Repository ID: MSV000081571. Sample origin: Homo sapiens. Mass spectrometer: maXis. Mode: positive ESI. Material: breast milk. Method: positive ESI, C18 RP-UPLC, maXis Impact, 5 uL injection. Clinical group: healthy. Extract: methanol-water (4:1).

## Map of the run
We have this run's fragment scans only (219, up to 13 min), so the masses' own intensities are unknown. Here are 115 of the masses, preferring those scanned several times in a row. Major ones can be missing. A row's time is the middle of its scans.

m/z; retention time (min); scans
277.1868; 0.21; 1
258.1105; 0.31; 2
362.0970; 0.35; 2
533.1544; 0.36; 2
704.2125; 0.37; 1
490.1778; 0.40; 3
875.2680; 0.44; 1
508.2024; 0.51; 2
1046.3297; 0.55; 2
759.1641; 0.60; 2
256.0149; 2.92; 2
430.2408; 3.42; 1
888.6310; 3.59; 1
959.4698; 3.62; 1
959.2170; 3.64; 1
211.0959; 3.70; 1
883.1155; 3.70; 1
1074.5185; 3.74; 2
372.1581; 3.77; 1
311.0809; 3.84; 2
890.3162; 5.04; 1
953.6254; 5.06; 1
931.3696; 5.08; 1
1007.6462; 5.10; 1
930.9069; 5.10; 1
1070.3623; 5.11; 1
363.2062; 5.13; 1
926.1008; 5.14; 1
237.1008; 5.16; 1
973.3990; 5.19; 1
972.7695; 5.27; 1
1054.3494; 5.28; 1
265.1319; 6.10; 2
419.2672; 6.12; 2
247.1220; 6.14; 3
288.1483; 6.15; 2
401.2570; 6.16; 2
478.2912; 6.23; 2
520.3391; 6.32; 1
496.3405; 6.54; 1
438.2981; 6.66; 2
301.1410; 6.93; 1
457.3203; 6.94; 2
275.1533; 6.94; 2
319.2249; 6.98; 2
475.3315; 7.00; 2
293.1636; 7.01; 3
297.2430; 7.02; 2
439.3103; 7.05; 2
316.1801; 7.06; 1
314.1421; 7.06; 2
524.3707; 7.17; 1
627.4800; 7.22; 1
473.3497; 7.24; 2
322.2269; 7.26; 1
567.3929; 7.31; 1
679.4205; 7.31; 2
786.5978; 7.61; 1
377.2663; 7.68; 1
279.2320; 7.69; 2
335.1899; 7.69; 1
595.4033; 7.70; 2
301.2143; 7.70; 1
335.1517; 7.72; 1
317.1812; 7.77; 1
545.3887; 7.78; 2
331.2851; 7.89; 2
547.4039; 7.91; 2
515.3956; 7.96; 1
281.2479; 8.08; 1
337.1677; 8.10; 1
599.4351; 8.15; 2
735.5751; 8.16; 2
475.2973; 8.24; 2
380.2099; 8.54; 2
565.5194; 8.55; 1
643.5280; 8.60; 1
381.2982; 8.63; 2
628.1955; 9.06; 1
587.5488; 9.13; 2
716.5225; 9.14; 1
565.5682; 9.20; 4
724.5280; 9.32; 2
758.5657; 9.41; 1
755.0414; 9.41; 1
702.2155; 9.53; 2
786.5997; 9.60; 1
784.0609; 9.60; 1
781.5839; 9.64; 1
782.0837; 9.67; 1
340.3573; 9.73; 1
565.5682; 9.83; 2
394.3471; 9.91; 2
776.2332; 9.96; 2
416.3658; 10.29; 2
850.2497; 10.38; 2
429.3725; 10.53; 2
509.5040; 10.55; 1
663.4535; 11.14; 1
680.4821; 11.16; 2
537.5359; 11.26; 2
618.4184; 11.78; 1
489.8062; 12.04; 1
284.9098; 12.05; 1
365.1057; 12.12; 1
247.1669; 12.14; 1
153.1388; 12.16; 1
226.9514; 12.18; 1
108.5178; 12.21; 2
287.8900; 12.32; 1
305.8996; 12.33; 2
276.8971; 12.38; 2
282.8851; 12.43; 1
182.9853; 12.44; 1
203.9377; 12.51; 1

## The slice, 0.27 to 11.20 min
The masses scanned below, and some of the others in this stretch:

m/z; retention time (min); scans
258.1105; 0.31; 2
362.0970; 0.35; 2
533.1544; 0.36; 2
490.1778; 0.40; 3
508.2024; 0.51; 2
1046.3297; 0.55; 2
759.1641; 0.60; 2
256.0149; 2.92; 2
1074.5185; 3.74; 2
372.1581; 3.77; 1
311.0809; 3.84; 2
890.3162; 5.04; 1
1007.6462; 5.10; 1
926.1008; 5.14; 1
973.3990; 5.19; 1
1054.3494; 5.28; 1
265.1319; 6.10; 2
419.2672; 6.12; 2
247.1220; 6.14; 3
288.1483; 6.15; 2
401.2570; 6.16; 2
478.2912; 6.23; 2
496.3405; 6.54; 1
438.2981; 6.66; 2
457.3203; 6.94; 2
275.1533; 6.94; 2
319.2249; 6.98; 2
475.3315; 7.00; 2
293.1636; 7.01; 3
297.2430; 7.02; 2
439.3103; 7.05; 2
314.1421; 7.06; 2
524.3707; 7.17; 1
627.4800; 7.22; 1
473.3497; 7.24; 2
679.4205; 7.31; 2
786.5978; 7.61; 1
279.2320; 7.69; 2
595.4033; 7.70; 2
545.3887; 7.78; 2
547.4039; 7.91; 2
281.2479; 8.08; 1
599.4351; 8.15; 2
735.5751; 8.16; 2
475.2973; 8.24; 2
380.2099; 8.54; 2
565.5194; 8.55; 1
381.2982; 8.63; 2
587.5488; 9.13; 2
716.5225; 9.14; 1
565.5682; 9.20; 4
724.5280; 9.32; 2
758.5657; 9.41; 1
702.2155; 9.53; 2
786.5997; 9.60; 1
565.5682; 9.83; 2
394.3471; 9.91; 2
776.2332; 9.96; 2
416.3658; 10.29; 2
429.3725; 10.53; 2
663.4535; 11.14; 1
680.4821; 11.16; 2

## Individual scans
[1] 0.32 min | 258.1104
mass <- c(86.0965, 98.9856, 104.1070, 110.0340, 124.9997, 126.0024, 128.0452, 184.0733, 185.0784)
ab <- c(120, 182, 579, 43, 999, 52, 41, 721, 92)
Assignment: Composition C8H21NO6P+; not identified further. Class: Glycerophospholipids.

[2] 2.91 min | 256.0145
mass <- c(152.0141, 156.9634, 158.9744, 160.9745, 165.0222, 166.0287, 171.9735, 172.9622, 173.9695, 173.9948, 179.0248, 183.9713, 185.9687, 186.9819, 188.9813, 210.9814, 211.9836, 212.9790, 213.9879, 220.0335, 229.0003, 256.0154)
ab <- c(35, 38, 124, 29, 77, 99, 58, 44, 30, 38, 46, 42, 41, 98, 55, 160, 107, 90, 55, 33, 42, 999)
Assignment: Composition C9H8Cl2N5+; not identified further. A better scan would help confirm this.

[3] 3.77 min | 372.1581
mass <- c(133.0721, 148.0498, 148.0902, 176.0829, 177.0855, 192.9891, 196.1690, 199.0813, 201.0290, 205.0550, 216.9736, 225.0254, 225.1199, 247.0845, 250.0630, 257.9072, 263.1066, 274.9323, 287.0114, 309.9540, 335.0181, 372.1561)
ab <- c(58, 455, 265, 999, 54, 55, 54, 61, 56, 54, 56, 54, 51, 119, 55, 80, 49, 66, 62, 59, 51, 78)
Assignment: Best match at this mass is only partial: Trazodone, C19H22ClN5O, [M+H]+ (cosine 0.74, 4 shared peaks).

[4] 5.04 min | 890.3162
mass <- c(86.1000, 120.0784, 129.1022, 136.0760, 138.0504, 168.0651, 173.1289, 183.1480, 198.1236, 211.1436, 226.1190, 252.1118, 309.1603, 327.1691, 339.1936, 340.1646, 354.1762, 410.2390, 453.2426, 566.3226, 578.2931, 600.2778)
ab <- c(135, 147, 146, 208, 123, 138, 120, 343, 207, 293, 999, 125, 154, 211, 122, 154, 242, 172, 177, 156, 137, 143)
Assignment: By mass alone: 136.0760 C8H10NO+, 129.1022 C6H13N2O+. Possible markers: 136.0760 (tyrosine immonium).

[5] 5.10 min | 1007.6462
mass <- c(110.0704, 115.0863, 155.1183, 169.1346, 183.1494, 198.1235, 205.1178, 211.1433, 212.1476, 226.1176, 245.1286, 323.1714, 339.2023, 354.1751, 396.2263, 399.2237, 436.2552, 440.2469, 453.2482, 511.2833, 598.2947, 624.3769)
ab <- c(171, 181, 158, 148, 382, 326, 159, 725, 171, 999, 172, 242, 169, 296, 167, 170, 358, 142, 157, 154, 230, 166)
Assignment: By mass alone: 155.1183 C8H15N2O+, 115.0863 C5H11N2O+.

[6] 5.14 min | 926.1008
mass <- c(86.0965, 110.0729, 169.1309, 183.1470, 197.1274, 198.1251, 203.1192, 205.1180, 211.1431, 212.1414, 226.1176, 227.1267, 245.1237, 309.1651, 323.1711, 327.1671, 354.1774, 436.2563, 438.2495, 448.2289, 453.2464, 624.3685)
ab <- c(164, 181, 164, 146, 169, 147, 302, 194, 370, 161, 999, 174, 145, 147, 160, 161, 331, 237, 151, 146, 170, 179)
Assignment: By mass alone: 86.0965 C5H12N+. Possible markers: 86.0965 (leucine or isoleucine immonium).

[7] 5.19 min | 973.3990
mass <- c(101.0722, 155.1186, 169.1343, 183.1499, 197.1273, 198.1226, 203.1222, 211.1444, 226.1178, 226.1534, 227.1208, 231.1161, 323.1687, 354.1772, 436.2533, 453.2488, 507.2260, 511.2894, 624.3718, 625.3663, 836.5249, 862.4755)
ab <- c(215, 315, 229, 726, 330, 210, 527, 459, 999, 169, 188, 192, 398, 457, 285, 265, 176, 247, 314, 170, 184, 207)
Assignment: By mass alone: 169.1343 C9H17N2O+, 155.1186 C8H15N2O+.

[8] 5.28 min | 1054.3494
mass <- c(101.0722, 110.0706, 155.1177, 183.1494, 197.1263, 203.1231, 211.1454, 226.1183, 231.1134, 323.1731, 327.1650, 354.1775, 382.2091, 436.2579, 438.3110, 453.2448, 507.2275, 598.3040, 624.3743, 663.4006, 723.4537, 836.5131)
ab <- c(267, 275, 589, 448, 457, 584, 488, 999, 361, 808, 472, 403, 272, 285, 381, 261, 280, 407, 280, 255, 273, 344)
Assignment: By mass alone: 110.0706 C5H8N3+. Possible markers: 110.0706 (histidine immonium).

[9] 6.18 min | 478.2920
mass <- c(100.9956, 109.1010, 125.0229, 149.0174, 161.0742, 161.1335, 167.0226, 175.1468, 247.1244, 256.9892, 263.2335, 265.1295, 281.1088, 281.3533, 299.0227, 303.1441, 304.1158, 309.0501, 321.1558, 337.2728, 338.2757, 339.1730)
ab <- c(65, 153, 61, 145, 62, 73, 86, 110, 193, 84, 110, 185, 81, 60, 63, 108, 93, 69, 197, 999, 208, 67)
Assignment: [M+H]+ of LPE 18:2, C23H44NO7P (rule-based lipid annotation).

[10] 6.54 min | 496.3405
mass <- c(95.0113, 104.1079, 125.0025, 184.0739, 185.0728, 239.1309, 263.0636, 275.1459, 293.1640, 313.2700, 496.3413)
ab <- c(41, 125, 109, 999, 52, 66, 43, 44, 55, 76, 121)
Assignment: lysophosphatidylcholine; LPC 16:0; C24H50NO7P; [M+H]+.

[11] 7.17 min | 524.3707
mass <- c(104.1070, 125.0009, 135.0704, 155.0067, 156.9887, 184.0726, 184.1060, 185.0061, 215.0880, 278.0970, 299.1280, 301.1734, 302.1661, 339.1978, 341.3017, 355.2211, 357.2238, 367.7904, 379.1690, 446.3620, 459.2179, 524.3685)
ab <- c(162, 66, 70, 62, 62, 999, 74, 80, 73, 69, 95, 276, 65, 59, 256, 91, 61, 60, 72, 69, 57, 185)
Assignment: Lipid: LPC 18:0 (C26H54NO7P, [M+H]+). Branching and the place of the chain on the backbone are not determined.

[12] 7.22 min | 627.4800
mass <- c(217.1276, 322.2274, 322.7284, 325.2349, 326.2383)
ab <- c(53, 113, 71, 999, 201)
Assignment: Composition C34H68NaO8+; not identified further. Class: Glycerolipids.

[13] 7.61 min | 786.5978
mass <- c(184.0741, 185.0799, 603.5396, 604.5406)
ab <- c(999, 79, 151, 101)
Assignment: Lipid: PC 36:2 (C44H84NO8P, [M+H]+).

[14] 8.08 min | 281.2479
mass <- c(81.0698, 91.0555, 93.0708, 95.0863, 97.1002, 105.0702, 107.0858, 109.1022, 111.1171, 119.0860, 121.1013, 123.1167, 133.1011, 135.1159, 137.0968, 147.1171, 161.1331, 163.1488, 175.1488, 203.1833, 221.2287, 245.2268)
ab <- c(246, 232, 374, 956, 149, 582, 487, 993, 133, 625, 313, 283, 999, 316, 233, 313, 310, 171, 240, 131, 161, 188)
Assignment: Composition C18H33O2+; not identified further. Class: Fatty Acyls.

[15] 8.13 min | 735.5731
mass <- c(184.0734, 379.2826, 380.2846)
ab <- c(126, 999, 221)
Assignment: Composition C42H80NaO8+; not identified further. Class: Glycerolipids.

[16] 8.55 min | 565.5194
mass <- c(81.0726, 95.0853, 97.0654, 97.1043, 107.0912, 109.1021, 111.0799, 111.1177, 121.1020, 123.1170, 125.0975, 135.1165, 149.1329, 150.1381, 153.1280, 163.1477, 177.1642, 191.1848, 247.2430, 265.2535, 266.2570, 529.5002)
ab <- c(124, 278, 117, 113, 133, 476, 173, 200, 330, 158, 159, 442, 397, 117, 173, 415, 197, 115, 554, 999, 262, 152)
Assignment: Composition C36H69O4+; not identified further. Class: Fatty Acyls.

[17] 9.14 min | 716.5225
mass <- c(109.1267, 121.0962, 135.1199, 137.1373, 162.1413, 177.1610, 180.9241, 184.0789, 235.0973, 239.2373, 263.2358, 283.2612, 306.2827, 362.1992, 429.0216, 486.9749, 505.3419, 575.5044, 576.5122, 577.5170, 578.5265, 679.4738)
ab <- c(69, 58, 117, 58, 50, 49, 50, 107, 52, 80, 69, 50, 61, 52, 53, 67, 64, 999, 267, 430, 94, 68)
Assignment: Composition C39H75NO8P+; not identified further. Class: Glycerophospholipids.

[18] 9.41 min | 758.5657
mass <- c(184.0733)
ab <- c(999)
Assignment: Level 3: PC 34:2 | C42H80NO8P | [M+H]+.

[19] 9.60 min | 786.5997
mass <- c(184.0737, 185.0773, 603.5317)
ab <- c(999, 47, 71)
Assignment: Lipid: PC 36:2 (C44H84NO8P, [M+H]+).

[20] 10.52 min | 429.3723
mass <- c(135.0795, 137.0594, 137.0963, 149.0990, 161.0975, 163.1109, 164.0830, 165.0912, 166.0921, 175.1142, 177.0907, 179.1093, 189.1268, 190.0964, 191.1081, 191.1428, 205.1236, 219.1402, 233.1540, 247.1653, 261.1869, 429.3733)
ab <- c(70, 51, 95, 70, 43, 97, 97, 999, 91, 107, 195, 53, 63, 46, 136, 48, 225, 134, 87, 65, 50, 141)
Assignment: Composition C29H49O2+; not identified further. Class: Prenol lipids.
Structure candidates for C29H48O2 [M+H]+, most likely first:
- Cc1c(C)c2c(c(C)c1O)CCC(C)(C=CCC(C)CCCC(C)CCCC(C)C)O2 (0.26)
- none of these (0.74)

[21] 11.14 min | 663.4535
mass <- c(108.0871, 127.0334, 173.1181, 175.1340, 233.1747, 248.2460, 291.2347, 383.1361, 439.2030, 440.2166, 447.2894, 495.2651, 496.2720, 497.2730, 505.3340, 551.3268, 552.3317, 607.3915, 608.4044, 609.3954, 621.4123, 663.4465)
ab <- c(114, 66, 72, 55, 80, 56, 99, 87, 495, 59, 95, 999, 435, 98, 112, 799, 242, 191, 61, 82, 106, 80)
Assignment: Tentative: Tris(2,4-di-tert-butylphenyl)phosphate (C42H63O4P, [M+H]+), c1(C(C)(C)C)cc(C(C)(C)C)ccc1OP(=O)(Oc1ccc(C(C)(C)C)cc1C(C)(C)C)Oc1ccc(C(C)(C)C)cc1C(C)(C)C, or a close isomer. (Organic acids and derivatives / Organic phosphoric acids and derivatives)

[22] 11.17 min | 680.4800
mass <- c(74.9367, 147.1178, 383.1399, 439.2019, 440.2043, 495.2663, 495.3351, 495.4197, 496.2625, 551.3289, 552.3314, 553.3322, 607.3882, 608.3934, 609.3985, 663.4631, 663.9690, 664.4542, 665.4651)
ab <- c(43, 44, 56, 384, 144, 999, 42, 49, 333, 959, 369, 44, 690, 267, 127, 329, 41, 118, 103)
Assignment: Elutes with scan 21, and the two masses fit one molecule, C42H63O4P, as [M+H]+ there and [M+NH4]+ here. That would make the ion C42H67NO4P+.

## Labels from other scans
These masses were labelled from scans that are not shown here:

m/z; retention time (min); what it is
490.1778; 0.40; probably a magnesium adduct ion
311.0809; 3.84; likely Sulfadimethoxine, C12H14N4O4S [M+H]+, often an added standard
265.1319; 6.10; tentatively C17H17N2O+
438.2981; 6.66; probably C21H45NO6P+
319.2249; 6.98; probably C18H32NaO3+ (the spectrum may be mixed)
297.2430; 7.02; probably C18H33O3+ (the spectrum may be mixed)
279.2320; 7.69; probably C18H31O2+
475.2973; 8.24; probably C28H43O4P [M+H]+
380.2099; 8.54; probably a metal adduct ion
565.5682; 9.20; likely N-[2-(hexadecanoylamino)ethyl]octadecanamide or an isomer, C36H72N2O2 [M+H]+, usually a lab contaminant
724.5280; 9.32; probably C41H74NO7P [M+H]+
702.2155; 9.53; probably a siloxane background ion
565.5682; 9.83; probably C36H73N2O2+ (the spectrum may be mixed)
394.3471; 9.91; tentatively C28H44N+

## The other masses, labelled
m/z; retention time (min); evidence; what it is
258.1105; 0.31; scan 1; C8H21NO6P+
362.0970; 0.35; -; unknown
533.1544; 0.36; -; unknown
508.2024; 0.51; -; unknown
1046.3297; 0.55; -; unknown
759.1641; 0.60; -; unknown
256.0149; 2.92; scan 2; probably C9H8Cl2N5+
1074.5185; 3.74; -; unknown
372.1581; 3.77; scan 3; unknown
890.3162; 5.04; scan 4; unknown
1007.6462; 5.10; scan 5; unknown
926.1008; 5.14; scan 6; unknown
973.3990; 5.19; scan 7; unknown
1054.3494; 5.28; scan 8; unknown
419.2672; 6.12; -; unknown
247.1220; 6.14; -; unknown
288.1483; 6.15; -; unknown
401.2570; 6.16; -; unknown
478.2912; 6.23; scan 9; LPE 18:2, C23H44NO7P [M+H]+
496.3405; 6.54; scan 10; LPC 16:0, C24H50NO7P [M+H]+
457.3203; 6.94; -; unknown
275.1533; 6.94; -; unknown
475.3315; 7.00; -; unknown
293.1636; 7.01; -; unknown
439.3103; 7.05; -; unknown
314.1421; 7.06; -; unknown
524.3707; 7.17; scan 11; LPC 18:0, C26H54NO7P [M+H]+
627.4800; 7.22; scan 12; C34H68NaO8+
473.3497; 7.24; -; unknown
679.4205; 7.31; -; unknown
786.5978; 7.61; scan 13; PC 36:2, C44H84NO8P [M+H]+
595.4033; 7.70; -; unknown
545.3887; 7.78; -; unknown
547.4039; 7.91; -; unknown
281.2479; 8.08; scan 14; C18H33O2+
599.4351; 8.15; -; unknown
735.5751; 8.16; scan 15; C42H80NaO8+
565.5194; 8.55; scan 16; C36H69O4+
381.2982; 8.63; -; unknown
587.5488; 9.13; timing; probably [M+Na]+ of the molecule that gives 565.5682 (likely N-[2-(hexadecanoylamino)ethyl]octadecanamide or an isomer), usually a lab contaminant
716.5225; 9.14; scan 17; C39H75NO8P+
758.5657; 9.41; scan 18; PC 34:2, C42H80NO8P [M+H]+
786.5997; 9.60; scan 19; PC 36:2, C44H84NO8P [M+H]+
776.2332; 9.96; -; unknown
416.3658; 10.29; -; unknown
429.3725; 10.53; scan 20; C29H49O2+
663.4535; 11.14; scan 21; tentatively Tris(2,4-di-tert-butylphenyl)phosphate or an isomer, C42H63O4P [M+H]+, usually a lab contaminant
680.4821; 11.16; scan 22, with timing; probably [M+NH4]+ of the molecule that gives 663.4535 (tentatively Tris(2,4-di-tert-butylphenyl)phosphate or an isomer), usually a lab contaminant

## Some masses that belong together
- At 9.20 min, 2 masses probably come from one molecule, likely N-[2-(hexadecanoylamino)ethyl]octadecanamide or an isomer (C36H72N2O2), usually a lab contaminant: 565.5682 [M+H]+ and 587.5488 [M+Na]+.
- At 11.14 min, 2 masses probably come from one molecule, tentatively Tris(2,4-di-tert-butylphenyl)phosphate or an isomer (C42H63O4P), usually a lab contaminant: 663.4535 [M+H]+ and 680.4821 [M+NH4]+.